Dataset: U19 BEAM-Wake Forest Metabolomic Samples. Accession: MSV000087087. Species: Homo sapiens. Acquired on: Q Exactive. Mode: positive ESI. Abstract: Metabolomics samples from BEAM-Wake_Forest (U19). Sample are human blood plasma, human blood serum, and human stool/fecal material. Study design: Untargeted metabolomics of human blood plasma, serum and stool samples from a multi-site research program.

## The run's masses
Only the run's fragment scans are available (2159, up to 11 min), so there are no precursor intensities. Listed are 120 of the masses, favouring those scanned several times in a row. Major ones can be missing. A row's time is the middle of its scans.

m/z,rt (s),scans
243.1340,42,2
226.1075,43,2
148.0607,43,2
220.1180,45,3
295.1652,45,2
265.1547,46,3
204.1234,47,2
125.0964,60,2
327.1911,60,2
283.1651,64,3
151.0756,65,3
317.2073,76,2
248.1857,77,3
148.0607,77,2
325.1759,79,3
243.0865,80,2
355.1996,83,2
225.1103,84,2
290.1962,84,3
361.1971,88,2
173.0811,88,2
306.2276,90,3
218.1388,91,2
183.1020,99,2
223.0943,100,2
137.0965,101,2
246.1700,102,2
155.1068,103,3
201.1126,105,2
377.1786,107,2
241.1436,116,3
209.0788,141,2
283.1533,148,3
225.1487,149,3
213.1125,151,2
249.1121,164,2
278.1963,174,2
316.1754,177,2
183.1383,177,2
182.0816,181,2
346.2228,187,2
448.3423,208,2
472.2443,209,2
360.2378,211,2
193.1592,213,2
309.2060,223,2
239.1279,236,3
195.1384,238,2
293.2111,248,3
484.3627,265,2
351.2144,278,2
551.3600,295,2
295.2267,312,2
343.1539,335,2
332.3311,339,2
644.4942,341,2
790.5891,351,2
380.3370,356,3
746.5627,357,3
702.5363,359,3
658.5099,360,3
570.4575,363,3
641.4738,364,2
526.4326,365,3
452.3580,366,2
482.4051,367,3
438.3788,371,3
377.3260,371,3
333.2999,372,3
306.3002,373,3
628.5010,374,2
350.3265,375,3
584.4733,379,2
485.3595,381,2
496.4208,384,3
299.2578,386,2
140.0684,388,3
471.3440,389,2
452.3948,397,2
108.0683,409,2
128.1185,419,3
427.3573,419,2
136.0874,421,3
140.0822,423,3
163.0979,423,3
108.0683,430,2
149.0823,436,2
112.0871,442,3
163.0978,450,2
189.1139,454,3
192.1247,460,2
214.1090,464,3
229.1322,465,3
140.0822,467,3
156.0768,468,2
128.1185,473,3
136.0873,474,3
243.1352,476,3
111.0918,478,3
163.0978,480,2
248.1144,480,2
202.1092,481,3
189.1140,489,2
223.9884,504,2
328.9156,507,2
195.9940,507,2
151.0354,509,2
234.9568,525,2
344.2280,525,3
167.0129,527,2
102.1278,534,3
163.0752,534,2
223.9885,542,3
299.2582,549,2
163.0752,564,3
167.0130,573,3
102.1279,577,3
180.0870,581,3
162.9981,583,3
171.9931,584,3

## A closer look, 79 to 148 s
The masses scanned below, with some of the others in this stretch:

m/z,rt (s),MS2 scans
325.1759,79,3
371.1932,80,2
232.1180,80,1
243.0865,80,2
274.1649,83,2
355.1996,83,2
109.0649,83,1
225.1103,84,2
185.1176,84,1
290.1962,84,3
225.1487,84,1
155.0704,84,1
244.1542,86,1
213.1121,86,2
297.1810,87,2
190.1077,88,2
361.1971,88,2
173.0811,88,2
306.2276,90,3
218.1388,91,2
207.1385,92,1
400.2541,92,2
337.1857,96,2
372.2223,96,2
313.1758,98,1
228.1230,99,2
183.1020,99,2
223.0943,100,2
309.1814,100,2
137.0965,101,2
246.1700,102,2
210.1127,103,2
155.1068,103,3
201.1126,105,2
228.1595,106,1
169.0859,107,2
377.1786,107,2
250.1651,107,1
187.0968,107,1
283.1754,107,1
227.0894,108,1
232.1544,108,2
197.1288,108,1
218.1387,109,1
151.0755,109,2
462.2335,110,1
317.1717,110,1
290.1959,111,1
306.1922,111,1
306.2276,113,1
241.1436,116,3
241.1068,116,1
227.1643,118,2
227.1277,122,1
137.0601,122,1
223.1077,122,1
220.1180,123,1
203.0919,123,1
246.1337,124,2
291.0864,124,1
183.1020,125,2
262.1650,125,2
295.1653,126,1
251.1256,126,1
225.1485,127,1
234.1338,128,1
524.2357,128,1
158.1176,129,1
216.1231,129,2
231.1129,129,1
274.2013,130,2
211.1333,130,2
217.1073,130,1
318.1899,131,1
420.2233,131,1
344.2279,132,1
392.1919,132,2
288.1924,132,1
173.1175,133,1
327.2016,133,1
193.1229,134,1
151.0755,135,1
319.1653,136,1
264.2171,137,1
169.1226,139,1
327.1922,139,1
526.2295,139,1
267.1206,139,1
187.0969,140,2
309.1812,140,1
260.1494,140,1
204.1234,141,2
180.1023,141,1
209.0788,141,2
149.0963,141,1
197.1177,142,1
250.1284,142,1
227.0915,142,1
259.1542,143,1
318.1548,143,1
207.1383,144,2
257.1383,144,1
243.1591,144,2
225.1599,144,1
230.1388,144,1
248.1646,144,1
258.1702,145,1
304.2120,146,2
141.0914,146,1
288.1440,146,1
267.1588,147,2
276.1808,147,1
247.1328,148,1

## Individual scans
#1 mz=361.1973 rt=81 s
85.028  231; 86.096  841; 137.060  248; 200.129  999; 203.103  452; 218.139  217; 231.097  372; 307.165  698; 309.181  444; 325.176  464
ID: Likely formula C16H28N2O7 ([M+H]+, ion C16H29N2O7+). Confidence 0.80.
Assigned peaks: m/z 325.176 C16H25N2O5+ (2 H2O lost); m/z 307.165 C16H23N2O4+ (3 H2O lost); m/z 231.097 C9H15N2O5+; m/z 218.139 C10H20NO4+; m/z 203.103 C8H15N2O4+; m/z 200.129 C10H18NO3+; m/z 137.060 C8H9O2+; m/z 86.096 C5H12N+; m/z 85.028 C4H5O2+

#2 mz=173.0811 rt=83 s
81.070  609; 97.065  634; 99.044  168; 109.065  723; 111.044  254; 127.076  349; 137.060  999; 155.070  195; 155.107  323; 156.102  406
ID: The ion is C8H13O4+. Confidence 0.95.
Assigned peaks: m/z 155.070 C8H11O3+ (H2O lost); m/z 137.060 C8H9O2+ (2 H2O lost); m/z 127.076 C7H11O2+ (CH2O2 lost); m/z 111.044 C6H7O2+ (C2H6O2 lost); m/z 109.065 C7H9O+ (CH2O2 + H2O lost); m/z 99.044 C5H7O2+ (C3H6O2 lost); m/z 97.065 C6H9O+ (C2H4O3 lost); m/z 81.070 C6H9+ (C2H4O4 lost)

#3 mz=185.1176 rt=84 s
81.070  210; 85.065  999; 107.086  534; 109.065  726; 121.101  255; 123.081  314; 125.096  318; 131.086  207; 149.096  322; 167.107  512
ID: The ion is C10H17O3+. Confidence 0.99.
Assigned peaks: m/z 167.107 C10H15O2+ (H2O lost); m/z 149.096 C10H13O+ (2 H2O lost); m/z 131.086 C10H11+ (3 H2O lost); m/z 125.096 C8H13O+ (C2H4O2 lost); m/z 123.081 C8H11O+ (C2H6O2 lost); m/z 121.101 C9H13+ (CH2O2 + H2O lost); m/z 109.065 C7H9O+ (C3H8O2 lost); m/z 107.086 C8H11+ (C2H6O3 lost); m/z 85.065 C5H9O+; m/z 81.070 C6H9+

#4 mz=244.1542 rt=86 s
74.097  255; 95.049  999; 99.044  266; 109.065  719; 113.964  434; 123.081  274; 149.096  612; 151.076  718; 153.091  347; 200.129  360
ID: The ion is C12H22NO4+. Confidence 1.00.
Assigned peaks: m/z 200.129 C10H18NO3+ (C2H4O lost); m/z 153.091 C9H13O2+ (C3H9NO2 lost); m/z 151.076 C9H11O2+; m/z 149.096 C10H13O+; m/z 123.081 C8H11O+; m/z 109.065 C7H9O+; m/z 99.044 C5H7O2+; m/z 95.049 C6H7O+

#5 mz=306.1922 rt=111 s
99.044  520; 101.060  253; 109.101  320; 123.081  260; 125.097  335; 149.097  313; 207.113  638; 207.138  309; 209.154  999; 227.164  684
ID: Low-mass fragments fit 125.097 C8H13O+, 109.101 C8H13+, 101.060 C5H9O2+, 99.044 C5H7O2+.

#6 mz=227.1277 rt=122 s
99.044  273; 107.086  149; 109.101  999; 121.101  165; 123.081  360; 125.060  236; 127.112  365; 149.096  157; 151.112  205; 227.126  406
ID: The ion is C12H19O4+. Confidence 0.99.
Assigned peaks: m/z 227.126 C12H19O4+ (precursor); m/z 151.112 C10H15O+ (C2H4O3 lost); m/z 149.096 C10H13O+ (C2H6O3 lost); m/z 127.112 C8H15O+; m/z 125.060 C7H9O2+; m/z 123.081 C8H11O+; m/z 121.101 C9H13+; m/z 109.101 C8H13+; m/z 107.086 C8H11+; m/z 99.044 C5H7O2+

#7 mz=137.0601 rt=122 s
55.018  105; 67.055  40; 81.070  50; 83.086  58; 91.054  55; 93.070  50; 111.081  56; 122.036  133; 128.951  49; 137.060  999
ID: The ion is C8H9O2+. Confidence 0.98.
Assigned peaks: m/z 137.060 C8H9O2+ (precursor); m/z 122.036 C7H6O2+•; m/z 93.070 C7H9+ (CO2 lost); m/z 91.054 C7H7+ (CH2O2 lost); m/z 81.070 C6H9+ (C2O2 lost); m/z 67.055 C5H7+ (C3H2O2 lost); m/z 55.018 C3H3O+ (C5H6O lost)

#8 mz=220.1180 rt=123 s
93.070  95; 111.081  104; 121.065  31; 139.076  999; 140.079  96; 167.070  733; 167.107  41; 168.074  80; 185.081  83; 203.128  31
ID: Likely formula C9H14O5 ([M+NH4]+, ion C9H18NO5+). Confidence 0.99.
Assigned peaks: m/z 185.081 C9H13O4+ (H2O + NH3 lost); m/z 167.070 C9H11O3+ (2 H2O + NH3 lost); m/z 139.076 C8H11O2+; m/z 111.081 C7H11O+; m/z 93.070 C7H9+
Chance of each structure for C9H14O5 [M+NH4]+: 4-oxononanedioic acid, O=C(O)CCCCC(=O)CCC(=O)O, p=5%; 5-oxononanedioic acid, O=C(O)CCCC(=O)CCCC(=O)O, p=5%; none of these, p=90%

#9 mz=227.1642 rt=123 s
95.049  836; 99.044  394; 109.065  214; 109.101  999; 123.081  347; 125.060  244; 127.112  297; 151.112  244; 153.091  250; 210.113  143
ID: The ion is C13H23O3+. Confidence 0.99.
Assigned peaks: m/z 153.091 C9H13O2+ (C4H10O lost); m/z 151.112 C10H15O+ (C3H8O2 lost); m/z 127.112 C8H15O+; m/z 125.060 C7H9O2+; m/z 123.081 C8H11O+; m/z 109.101 C8H13+; m/z 109.065 C7H9O+; m/z 99.044 C5H7O2+; m/z 95.049 C6H7O+

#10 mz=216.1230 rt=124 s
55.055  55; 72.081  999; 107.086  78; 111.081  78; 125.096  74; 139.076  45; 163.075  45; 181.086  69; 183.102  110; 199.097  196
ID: The ion is C10H18NO4+. Confidence 1.00.
Assigned peaks: m/z 199.097 C10H15O4+ (NH3 lost); m/z 181.086 C10H13O3+ (H2O + NH3 lost); m/z 163.075 C10H11O2+ (2 H2O + NH3 lost); m/z 139.076 C8H11O2+ (C2H7NO2 lost); m/z 125.096 C8H13O+ (C2H5NO3 lost); m/z 111.081 C7H11O+; m/z 107.086 C8H11+; m/z 72.081 C4H10N+; m/z 55.055 C4H7+

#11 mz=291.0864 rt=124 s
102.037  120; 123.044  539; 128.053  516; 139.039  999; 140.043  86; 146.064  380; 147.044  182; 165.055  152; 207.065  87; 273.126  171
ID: Likely formula C15H14O6 ([M+H]+, ion C15H15O6+). Confidence 1.00.
Assigned peaks: m/z 207.065 C11H11O4+ (C4H4O2 lost); m/z 165.055 C9H9O3+; m/z 147.044 C9H7O2+; m/z 139.039 C7H7O3+; m/z 123.044 C7H7O2+
Chance of each structure for C15H14O6 [M+H]+: epicatechin, Oc1cc(O)c2c(c1)OC(c1ccc(O)c(O)c1)C(O)C2, p=13%; none of these, p=87%

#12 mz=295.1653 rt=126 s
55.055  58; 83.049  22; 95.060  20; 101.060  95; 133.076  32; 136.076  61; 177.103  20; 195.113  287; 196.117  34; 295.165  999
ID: The ion is C15H23N2O4+. Confidence 1.00.
Assigned peaks: m/z 295.165 C15H23N2O4+ (precursor); m/z 195.113 C10H15N2O2+; m/z 177.103 C10H13N2O+; m/z 136.076 C8H10NO+; m/z 133.076 C8H9N2+; m/z 101.060 C5H9O2+; m/z 95.060 C5H7N2+; m/z 83.049 C5H7O+; m/z 55.055 C4H7+

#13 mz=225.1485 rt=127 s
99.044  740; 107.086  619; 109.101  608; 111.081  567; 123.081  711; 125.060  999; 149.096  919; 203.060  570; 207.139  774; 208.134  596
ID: Likely formula C13H20O3 ([M+H]+, ion C13H21O3+). Confidence 0.92.
Assigned peaks: m/z 207.139 C13H19O2+ (H2O lost); m/z 149.096 C10H13O+ (C3H8O2 lost); m/z 125.060 C7H9O2+; m/z 123.081 C8H11O+; m/z 111.081 C7H11O+; m/z 109.101 C8H13+; m/z 107.086 C8H11+; m/z 99.044 C5H7O2+

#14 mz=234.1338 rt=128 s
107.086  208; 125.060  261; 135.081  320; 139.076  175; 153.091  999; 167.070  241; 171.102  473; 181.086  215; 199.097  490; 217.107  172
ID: The ion is C10H20NO5+. Confidence 1.00.
Assigned peaks: m/z 217.107 C10H17O5+ (NH3 lost); m/z 199.097 C10H15O4+ (H2O + NH3 lost); m/z 181.086 C10H13O3+ (2 H2O + NH3 lost); m/z 171.102 C9H15O3+ (CH5NO2 lost); m/z 167.070 C9H11O3+; m/z 153.091 C9H13O2+; m/z 139.076 C8H11O2+; m/z 135.081 C9H11O+; m/z 125.060 C7H9O2+; m/z 107.086 C8H11+

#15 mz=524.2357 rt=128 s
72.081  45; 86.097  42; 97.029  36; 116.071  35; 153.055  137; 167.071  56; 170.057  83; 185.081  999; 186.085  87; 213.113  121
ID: Likely formula C22H34O13 ([M+NH4]+, ion C22H38NO13+). Confidence 0.96.
Assigned peaks: m/z 213.113 C11H17O4+; m/z 185.081 C9H13O4+; m/z 167.071 C9H11O3+; m/z 153.055 C8H9O3+

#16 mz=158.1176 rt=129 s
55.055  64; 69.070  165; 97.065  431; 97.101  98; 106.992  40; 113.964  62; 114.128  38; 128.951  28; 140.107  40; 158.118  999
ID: The ion is C8H16NO2+. Confidence 1.00.
Assigned peaks: m/z 158.118 C8H16NO2+ (precursor); m/z 140.107 C8H14NO+ (H2O lost); m/z 114.128 C7H16N+ (CO2 lost); m/z 97.101 C7H13+ (CH3NO2 lost); m/z 97.065 C6H9O+ (C2H7NO lost); m/z 69.070 C5H9+ (C3H7NO2 lost); m/z 55.055 C4H7+

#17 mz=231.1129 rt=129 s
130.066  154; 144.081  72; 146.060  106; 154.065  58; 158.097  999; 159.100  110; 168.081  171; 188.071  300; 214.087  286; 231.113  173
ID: [M+H]+ of Tetrahydroharman-3-carboxylic acid (C13H14N2O2); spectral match. CC1NC(C(=O)O)Cc2c1[nH]c1ccccc21 Regioisomers cannot be ruled out by MS2.
Assigned peaks: m/z 231.113 C13H15N2O2+ (precursor); m/z 214.087 C13H12NO2+ (NH3 lost); m/z 188.071 C11H10NO2+ (C2H5N lost); m/z 168.081 C12H10N+ (CH5NO2 lost); m/z 158.097 C11H12N+ (C2H3NO2 lost); m/z 154.065 C11H8N+ (C2H7NO2 lost); m/z 146.060 C9H8NO+ (C4H7NO lost); m/z 144.081 C10H10N+ (C3H5NO2 lost); m/z 130.066 C9H8N+ indolylmethyl (quinolinium)

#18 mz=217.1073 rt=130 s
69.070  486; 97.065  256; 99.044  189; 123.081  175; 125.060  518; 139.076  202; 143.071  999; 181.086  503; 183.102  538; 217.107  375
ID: The ion is C10H17O5+. Confidence 0.98.
Assigned peaks: m/z 217.107 C10H17O5+ (precursor); m/z 181.086 C10H13O3+ (2 H2O lost); m/z 143.071 C7H11O3+ (C3H6O2 lost); m/z 139.076 C8H11O2+ (C2H6O3 lost); m/z 125.060 C7H9O2+ (C3H8O3 lost); m/z 123.081 C8H11O+ (C2H6O4 lost); m/z 99.044 C5H7O2+; m/z 97.065 C6H9O+; m/z 69.070 C5H9+

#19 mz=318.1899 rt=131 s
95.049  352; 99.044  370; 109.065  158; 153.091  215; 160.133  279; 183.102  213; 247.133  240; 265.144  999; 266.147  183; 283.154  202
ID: The ion is C15H28NO6+. Confidence 0.99.
Assigned peaks: m/z 283.154 C15H23O5+ (H2O + NH3 lost); m/z 265.144 C15H21O4+ (2 H2O + NH3 lost); m/z 247.133 C15H19O3+; m/z 183.102 C10H15O3+; m/z 160.133 C8H18NO2+; m/z 153.091 C9H13O2+; m/z 109.065 C7H9O+; m/z 99.044 C5H7O2+; m/z 95.049 C6H7O+

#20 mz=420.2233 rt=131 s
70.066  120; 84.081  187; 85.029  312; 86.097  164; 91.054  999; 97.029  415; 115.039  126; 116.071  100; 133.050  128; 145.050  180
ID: Likely formula C19H30O9 ([M+NH4]+, ion C19H34NO9+). Confidence 0.91.
Assigned peaks: m/z 145.050 C6H9O4+; m/z 133.050 C5H9O4+; m/z 115.039 C5H7O3+; m/z 97.029 C5H5O2+; m/z 91.054 C7H7+; m/z 85.029 C4H5O2+

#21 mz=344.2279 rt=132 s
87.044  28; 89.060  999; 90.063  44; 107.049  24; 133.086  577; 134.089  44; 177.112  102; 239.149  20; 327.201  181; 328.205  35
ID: [M+NH4]+ of C14H30O8: heptaethylene glycol, OCCOCCOCCOCCOCCOCCOCCO, or an isomer much like it. Confidence 0.98. Class: Organooxygen compounds.
Assigned peaks: m/z 327.201 C14H31O8+ (NH3 lost); m/z 177.112 C8H17O4+; m/z 133.086 C6H13O3+; m/z 89.060 C4H9O2+
Chance of each structure for C14H30O8 [M+NH4]+: heptaethylene glycol, OCCOCCOCCOCCOCCOCCOCCO, p=48%; none of these, p=52%

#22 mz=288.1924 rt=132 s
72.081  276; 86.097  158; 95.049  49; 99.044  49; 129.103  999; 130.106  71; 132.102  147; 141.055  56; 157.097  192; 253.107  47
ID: Likely formula C13H25N3O4 ([M+H]+, ion C13H26N3O4+). Confidence 0.95. Class: Carboxylic acids and derivatives.
Assigned peaks: m/z 157.097 C7H13N2O2+; m/z 141.055 C7H9O3+; m/z 132.102 C6H14NO2+; m/z 129.103 C6H13N2O+; m/z 99.044 C5H7O2+; m/z 95.049 C6H7O+; m/z 86.097 C5H12N+; m/z 72.081 C4H10N+
Chance of each structure for C13H25N3O4 [M+H]+: Gly-Val-Leu, CC(C)CC(NC(=O)C(NC(=O)CN)C(C)C)C(=O)O, p=32%; Gly-Val-Ile, CCC(C)C(NC(=O)C(NC(=O)CN)C(C)C)C(=O)O, p=7%; none of these, p=61%

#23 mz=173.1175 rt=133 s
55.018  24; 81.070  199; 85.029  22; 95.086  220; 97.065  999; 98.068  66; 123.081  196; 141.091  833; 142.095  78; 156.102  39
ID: Likely formula C9H16O3 ([M+H]+, ion C9H17O3+). Confidence 0.96.
Assigned peaks: m/z 141.091 C8H13O2+ (CH4O lost); m/z 123.081 C8H11O+; m/z 97.065 C6H9O+ (C3H8O2 lost); m/z 95.086 C7H11+ (C2H6O3 lost); m/z 81.070 C6H9+ (C3H8O3 lost)
Chance of each structure for C9H16O3 [M+H]+: methyl 3-(oxan-3-yl)propanoate, COC(=O)CCC1CCCOC1, p=11%; none of these, p=89%

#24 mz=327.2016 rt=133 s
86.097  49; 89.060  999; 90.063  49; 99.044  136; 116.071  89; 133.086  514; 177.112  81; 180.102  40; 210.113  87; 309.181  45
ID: Comes out with scan 21, and together they fit one molecule, C14H30O8, as [M+NH4]+ there and [M+H]+ here. C14H30O8, seen as [M+H]+; assigned to heptaethylene glycol, OCCOCCOCCOCCOCCOCCOCCO. Confidence 0.97.
Assigned peaks: m/z 177.112 C8H17O4+; m/z 133.086 C6H13O3+; m/z 99.044 C5H7O2+; m/z 89.060 C4H9O2+
Chance of each structure for C14H30O8 [M+H]+: heptaethylene glycol, OCCOCCOCCOCCOCCOCCOCCO, p=97%; none of these, p=3%

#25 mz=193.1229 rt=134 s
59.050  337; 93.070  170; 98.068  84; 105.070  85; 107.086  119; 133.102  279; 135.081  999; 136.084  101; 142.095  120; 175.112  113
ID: The ion is C12H17O2+. Confidence 1.00.
Assigned peaks: m/z 175.112 C12H15O+ (H2O lost); m/z 135.081 C9H11O+ (C3H6O lost); m/z 133.102 C10H13+ (C2H4O2 lost); m/z 107.086 C8H11+ (C4H6O2 lost); m/z 105.070 C8H9+ (C4H8O2 lost); m/z 93.070 C7H9+; m/z 59.050 C3H7O+

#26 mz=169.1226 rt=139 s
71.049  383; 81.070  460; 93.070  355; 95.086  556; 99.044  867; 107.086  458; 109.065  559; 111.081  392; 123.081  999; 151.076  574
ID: The ion is C10H17O2+. Confidence 1.00.
Assigned peaks: m/z 123.081 C8H11O+ (C2H6O lost); m/z 111.081 C7H11O+ (C3H6O lost); m/z 109.065 C7H9O+ (C3H8O lost); m/z 107.086 C8H11+ (C2H6O2 lost); m/z 99.044 C5H7O2+ (C5H10 lost); m/z 95.086 C7H11+ (C3H6O2 lost); m/z 93.070 C7H9+ (C3H8O2 lost); m/z 81.070 C6H9+ (C4H8O2 lost); m/z 71.049 C4H7O+ (C6H10O lost)

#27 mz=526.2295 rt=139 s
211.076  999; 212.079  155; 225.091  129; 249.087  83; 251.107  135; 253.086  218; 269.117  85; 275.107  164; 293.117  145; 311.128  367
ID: Likely formula C25H32O11 ([M+NH4]+, ion C25H36NO11+). Confidence 0.93.
Assigned peaks: m/z 275.107 C19H15O2+; m/z 269.117 C17H17O3+; m/z 253.086 C16H13O3+; m/z 251.107 C17H15O2+; m/z 225.091 C15H13O2+; m/z 211.076 C14H11O2+

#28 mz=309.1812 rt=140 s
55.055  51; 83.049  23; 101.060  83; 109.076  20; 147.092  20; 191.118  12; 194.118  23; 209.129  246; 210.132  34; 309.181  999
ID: Ion formula probably C16H25N2O4+. Confidence 0.58.
Assigned peaks: m/z 309.181 C16H25N2O4+ (precursor); m/z 209.129 C11H17N2O2+; m/z 194.118 C11H16NO2+; m/z 191.118 C11H15N2O+; m/z 147.092 C9H11N2+; m/z 109.076 C6H9N2+; m/z 101.060 C5H9O2+; m/z 83.049 C5H7O+; m/z 55.055 C4H7+

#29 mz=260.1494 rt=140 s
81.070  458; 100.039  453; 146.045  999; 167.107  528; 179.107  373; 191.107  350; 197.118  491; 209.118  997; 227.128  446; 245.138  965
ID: Likely formula C12H21NO5 ([M+H]+, ion C12H22NO5+). Confidence 0.94.
Assigned peaks: m/z 197.118 C11H17O3+ (CH5NO2 lost); m/z 179.107 C11H15O2+; m/z 167.107 C10H15O2+ (C2H7NO3 lost); m/z 146.045 C5H8NO4+; m/z 100.039 C4H6NO2+; m/z 81.070 C6H9+

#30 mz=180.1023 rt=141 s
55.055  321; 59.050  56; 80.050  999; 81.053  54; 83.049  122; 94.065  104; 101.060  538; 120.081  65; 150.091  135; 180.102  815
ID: The ion is C10H14NO2+. Confidence 0.99.
Assigned peaks: m/z 180.102 C10H14NO2+ (precursor); m/z 150.091 C9H12NO+ (CH2O lost); m/z 120.081 C8H10N+ (C2H4O2 lost); m/z 101.060 C5H9O2+ (C5H5N lost); m/z 94.065 C6H8N+ (C4H6O2 lost); m/z 83.049 C5H7O+ (C5H7NO lost); m/z 80.050 C5H6N+; m/z 59.050 C3H7O+; m/z 55.055 C4H7+
Chance of each structure for C10H14NO2 [M]+: carboxybutylpyridinium, O=C(O)CCCC[n+]1ccccc1, p=17%; none of these, p=83%

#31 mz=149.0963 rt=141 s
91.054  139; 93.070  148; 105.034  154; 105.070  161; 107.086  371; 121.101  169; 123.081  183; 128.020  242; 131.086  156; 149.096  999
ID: The ion is C10H13O+. Confidence 1.00.
Assigned peaks: m/z 149.096 C10H13O+ (precursor); m/z 131.086 C10H11+ (H2O lost); m/z 123.081 C8H11O+ (C2H2 lost); m/z 121.101 C9H13+ (CO lost); m/z 107.086 C8H11+ (C2H2O lost); m/z 105.070 C8H9+ (C2H4O lost); m/z 105.034 C7H5O+ (C3H8 lost); m/z 93.070 C7H9+ (C3H4O lost); m/z 91.054 C7H7+ (C3H6O lost)

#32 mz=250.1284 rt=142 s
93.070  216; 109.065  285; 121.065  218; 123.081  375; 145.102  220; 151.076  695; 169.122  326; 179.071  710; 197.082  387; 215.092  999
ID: Likely formula C10H16O6 ([M+NH4]+, ion C10H20NO6+). Confidence 0.95.
Assigned peaks: m/z 215.092 C10H15O5+ (H2O + NH3 lost); m/z 197.082 C10H13O4+ (2 H2O + NH3 lost); m/z 179.071 C10H11O3+; m/z 151.076 C9H11O2+; m/z 123.081 C8H11O+; m/z 121.065 C8H9O+; m/z 109.065 C7H9O+; m/z 93.070 C7H9+

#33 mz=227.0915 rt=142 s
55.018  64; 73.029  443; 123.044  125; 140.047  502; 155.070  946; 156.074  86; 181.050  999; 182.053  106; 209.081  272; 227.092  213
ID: Likely formula C11H14O5 ([M+H]+, ion C11H15O5+). Confidence 1.00.
Assigned peaks: m/z 227.092 C11H15O5+ (precursor); m/z 209.081 C11H13O4+ (H2O lost); m/z 181.050 C9H9O4+ (C2H6O lost); m/z 155.070 C8H11O3+ (C3H4O2 lost); m/z 140.047 C7H8O3+•; m/z 123.044 C7H7O2+; m/z 73.029 C3H5O2+; m/z 55.018 C3H3O+
Chance of each structure for C11H14O5 [M+H]+: COc1cc(C(=O)CCO)cc(OC)c1O, p=44%; COc1cc(C(=O)CCO)cc(CO)c1O, p=3%; none of these, p=53%

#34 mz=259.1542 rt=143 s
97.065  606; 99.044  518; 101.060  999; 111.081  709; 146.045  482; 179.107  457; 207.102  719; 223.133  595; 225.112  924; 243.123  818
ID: Likely formula C13H22O5 ([M+H]+, ion C13H23O5+). Confidence 0.78.
Assigned peaks: m/z 243.123 C12H19O5+ (CH4 lost); m/z 225.112 C12H17O4+; m/z 223.133 C13H19O3+ (2 H2O lost); m/z 207.102 C12H15O3+; m/z 179.107 C11H15O2+; m/z 111.081 C7H11O+; m/z 101.060 C5H9O2+; m/z 99.044 C5H7O2+; m/z 97.065 C6H9O+

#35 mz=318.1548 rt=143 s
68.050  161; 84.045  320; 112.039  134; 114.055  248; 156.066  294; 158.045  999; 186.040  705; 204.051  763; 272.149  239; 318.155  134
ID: The ion is C14H24NO7+. Confidence 0.97.
Assigned peaks: m/z 318.155 C14H24NO7+ (precursor); m/z 272.149 C13H22NO5+ (CH2O2 lost); m/z 204.051 C7H10NO6+; m/z 186.040 C7H8NO5+; m/z 158.045 C6H8NO4+; m/z 156.066 C7H10NO3+; m/z 114.055 C5H8NO2+; m/z 112.039 C5H6NO2+; m/z 84.045 C4H6NO+; m/z 68.050 C4H6N+

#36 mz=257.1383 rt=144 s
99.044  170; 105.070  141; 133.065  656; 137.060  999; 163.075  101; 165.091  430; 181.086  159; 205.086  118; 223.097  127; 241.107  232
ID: Likely formula C13H20O5 ([M+H]+, ion C13H21O5+). Confidence 0.98.
Assigned peaks: m/z 241.107 C12H17O5+ (CH4 lost); m/z 223.097 C12H15O4+; m/z 205.086 C12H13O3+; m/z 181.086 C10H13O3+ (C3H8O2 lost); m/z 165.091 C10H13O2+ (C3H8O3 lost); m/z 163.075 C10H11O2+; m/z 137.060 C8H9O2+; m/z 133.065 C9H9O+; m/z 105.070 C8H9+; m/z 99.044 C5H7O2+
Chance of each structure for C13H20O5 [M+H]+: 2-[4-(3-Hydroxypropyl)-2-methoxyphenoxy]-1,3-propanediol, COc1cc(CCCO)ccc1OC(CO)CO, p=18%; none of these, p=82%

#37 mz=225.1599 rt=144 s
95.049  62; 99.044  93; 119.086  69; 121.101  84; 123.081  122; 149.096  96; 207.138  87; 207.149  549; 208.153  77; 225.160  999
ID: Likely formula C12H20N2O2 ([M+H]+, ion C12H21N2O2+). Confidence 0.97.
Assigned peaks: m/z 225.160 C12H21N2O2+ (precursor); m/z 207.149 C12H19N2O+ (H2O lost); m/z 149.096 C10H13O+ (C2H8N2O lost); m/z 123.081 C8H11O+; m/z 121.101 C9H13+; m/z 119.086 C9H11+; m/z 99.044 C5H7O2+; m/z 95.049 C6H7O+

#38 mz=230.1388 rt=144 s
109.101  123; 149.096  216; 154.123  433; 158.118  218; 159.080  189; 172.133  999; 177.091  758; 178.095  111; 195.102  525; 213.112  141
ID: The ion is C11H20NO4+. Confidence 1.00.
Assigned peaks: m/z 213.112 C11H17O4+ (NH3 lost); m/z 195.102 C11H15O3+ (H2O + NH3 lost); m/z 177.091 C11H13O2+ (2 H2O + NH3 lost); m/z 172.133 C9H18NO2+ (C2H2O2 lost); m/z 159.080 C11H11O+; m/z 158.118 C8H16NO2+ (C3H4O2 lost); m/z 154.123 C9H16NO+ (C2H4O3 lost); m/z 149.096 C10H13O+; m/z 109.101 C8H13+

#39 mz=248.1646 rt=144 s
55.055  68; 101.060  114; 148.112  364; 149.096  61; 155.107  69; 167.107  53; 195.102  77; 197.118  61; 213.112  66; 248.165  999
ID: The ion is C15H22NO2+. Confidence 0.92.
Assigned peaks: m/z 248.165 C15H22NO2+ (precursor); m/z 167.107 C10H15O2+ (C5H7N lost); m/z 155.107 C9H15O2+ (C6H7N lost); m/z 149.096 C10H13O+ (C5H9NO lost); m/z 148.112 C10H14N+; m/z 101.060 C5H9O2+; m/z 55.055 C4H7+

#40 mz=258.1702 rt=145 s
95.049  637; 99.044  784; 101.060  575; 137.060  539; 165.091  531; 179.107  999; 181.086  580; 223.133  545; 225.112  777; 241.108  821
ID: The ion is C13H24NO4+. Confidence 0.95.
Assigned peaks: m/z 223.133 C13H19O3+ (H2O + NH3 lost); m/z 181.086 C10H13O3+; m/z 179.107 C11H15O2+; m/z 165.091 C10H13O2+; m/z 137.060 C8H9O2+; m/z 101.060 C5H9O2+; m/z 99.044 C5H7O2+; m/z 95.049 C6H7O+

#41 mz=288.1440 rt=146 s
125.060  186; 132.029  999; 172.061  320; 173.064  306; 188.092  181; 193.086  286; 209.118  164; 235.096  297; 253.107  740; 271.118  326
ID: The ion is C13H22NO6+. Confidence 0.95.
Assigned peaks: m/z 271.118 C13H19O6+ (NH3 lost); m/z 253.107 C13H17O5+ (H2O + NH3 lost); m/z 235.096 C13H15O4+ (2 H2O + NH3 lost); m/z 209.118 C12H17O3+ (CH5NO3 lost); m/z 193.086 C11H13O3+; m/z 188.092 C8H14NO4+; m/z 172.061 C7H10NO4+; m/z 125.060 C7H9O2+

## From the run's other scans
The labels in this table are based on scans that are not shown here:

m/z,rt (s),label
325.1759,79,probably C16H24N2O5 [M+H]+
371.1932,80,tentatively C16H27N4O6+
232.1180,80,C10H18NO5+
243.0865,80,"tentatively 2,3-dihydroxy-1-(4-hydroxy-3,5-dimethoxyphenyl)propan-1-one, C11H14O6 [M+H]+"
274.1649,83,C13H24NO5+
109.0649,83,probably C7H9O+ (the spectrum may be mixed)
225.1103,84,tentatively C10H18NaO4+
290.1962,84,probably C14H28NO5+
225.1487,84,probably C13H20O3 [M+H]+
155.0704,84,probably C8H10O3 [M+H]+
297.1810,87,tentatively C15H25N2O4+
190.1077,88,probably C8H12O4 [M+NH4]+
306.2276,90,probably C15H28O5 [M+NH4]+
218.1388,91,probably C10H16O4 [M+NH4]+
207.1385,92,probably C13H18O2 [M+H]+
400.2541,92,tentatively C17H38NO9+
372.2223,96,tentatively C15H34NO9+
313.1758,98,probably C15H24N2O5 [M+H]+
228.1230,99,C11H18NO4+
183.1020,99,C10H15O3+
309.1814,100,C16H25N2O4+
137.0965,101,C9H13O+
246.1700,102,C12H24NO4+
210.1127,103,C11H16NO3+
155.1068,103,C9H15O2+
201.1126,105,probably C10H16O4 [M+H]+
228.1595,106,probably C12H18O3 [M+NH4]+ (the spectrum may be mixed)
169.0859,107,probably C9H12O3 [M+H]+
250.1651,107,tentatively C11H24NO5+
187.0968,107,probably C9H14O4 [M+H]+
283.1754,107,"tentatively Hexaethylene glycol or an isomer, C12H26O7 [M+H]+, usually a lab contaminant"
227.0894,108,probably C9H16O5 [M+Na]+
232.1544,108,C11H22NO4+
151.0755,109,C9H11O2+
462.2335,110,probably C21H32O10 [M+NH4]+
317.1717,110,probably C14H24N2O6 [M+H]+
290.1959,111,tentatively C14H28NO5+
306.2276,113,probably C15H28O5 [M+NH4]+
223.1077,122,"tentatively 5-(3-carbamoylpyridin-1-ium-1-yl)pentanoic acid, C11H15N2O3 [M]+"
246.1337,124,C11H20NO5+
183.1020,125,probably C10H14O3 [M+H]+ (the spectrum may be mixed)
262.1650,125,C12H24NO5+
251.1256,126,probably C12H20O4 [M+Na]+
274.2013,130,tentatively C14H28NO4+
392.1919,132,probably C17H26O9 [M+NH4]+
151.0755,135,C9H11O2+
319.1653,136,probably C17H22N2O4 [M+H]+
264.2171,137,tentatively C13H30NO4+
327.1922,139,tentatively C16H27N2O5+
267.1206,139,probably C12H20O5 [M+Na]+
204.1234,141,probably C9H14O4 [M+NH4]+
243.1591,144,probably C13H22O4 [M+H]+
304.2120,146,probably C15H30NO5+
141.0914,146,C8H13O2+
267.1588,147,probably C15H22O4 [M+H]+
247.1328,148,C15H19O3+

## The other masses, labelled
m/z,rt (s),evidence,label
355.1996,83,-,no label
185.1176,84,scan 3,C10H17O3+
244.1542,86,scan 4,C12H22NO4+
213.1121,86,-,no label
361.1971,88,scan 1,probably C16H28N2O7 [M+H]+
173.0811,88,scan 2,C8H13O4+
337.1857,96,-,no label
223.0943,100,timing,probably [M+Na]+ of the molecule that gives 201.1126 (C10H16O4)
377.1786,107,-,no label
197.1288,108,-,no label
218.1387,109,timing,probably [M+NH4]+ of the molecule that gives 201.1126 (C10H16O4)
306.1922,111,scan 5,no label
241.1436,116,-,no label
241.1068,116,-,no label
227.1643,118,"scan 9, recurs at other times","C13H23O3+ (perhaps background, or a peak's tail)"
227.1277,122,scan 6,C12H19O4+
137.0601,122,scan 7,C8H9O2+
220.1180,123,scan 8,probably C9H14O5 [M+NH4]+
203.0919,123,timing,probably [M+H]+ of the molecule that gives 220.1180 (C9H14O5)
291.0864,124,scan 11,probably C15H14O6 [M+H]+
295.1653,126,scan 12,C15H23N2O4+
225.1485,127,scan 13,probably C13H20O3 [M+H]+
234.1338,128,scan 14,C10H20NO5+
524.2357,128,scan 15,probably C22H34O13 [M+NH4]+
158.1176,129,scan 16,C8H16NO2+
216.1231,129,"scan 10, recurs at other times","C10H18NO4+ (perhaps background, or a peak's tail)"
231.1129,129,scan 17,"putatively Tetrahydroharman-3-carboxylic acid, C13H14N2O2 [M+H]+"
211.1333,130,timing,probably [M+H-H2O]+ of the molecule that gives 251.1256 (C12H20O4)
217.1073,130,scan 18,C10H17O5+
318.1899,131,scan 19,C15H28NO6+
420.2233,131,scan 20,probably C19H30O9 [M+NH4]+
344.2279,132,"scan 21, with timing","probably [M+NH4]+ of the molecule that gives 327.2016 (heptaethylene glycol), usually a lab contaminant"
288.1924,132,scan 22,probably C13H25N3O4 [M+H]+
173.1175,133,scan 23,probably C9H16O3 [M+H]+
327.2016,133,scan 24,"heptaethylene glycol, C14H30O8 [M+H]+, usually a lab contaminant"
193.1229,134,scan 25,C12H17O2+
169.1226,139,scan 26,C10H17O2+
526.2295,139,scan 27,probably C25H32O11 [M+NH4]+
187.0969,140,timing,probably [M+H]+ of the molecule that gives 204.1234 (C9H14O4)
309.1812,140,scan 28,tentatively C16H25N2O4+
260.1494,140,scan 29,probably C12H21NO5 [M+H]+
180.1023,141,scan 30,C10H14NO2+
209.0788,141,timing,probably [M+Na]+ of the molecule that gives 204.1234 (C9H14O4)
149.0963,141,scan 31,C10H13O+
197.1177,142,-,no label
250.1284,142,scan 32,probably C10H16O6 [M+NH4]+
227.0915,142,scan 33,probably C11H14O5 [M+H]+
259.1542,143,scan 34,probably C13H22O5 [M+H]+
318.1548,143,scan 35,C14H24NO7+
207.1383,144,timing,probably [M+H-2H2O]+ of the molecule that gives 243.1591 (C13H22O4)
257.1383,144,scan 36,probably C13H20O5 [M+H]+
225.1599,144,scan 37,probably C12H20N2O2 [M+H]+
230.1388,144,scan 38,C11H20NO4+
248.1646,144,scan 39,C15H22NO2+
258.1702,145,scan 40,"C13H24NO4+, in a PEG-type series, so probably a contaminant"
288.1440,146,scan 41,C13H22NO6+
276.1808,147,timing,probably [M+NH4]+ of the molecule that gives 259.1542 (C13H22O5)

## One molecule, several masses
- At 105 s, 3 masses probably come from one molecule, C10H16O4: 201.1126 [M+H]+, 223.0943 [M+Na]+ and 218.1387 [M+NH4]+.
- At 123 s, 2 masses probably come from one molecule, C9H14O5: 220.1180 [M+NH4]+ and 203.0919 [M+H]+.
- At 126 s, 2 masses probably come from one molecule, C12H20O4: 251.1256 [M+Na]+ and 211.1333 [M+H-H2O]+.
- At 133 s, 2 masses probably come from one molecule, heptaethylene glycol (C14H30O8), usually a lab contaminant: 327.2016 [M+H]+ and 344.2279 [M+NH4]+.
- At 141 s, 3 masses probably come from one molecule, C9H14O4: 204.1234 [M+NH4]+, 187.0969 [M+H]+ and 209.0788 [M+Na]+.
- At 143 s, 2 masses probably come from one molecule, C13H22O5: 259.1542 [M+H]+ and 276.1808 [M+NH4]+.
- At 144 s, 2 masses probably come from one molecule, C13H22O4: 243.1591 [M+H]+ and 207.1383 [M+H-2H2O]+.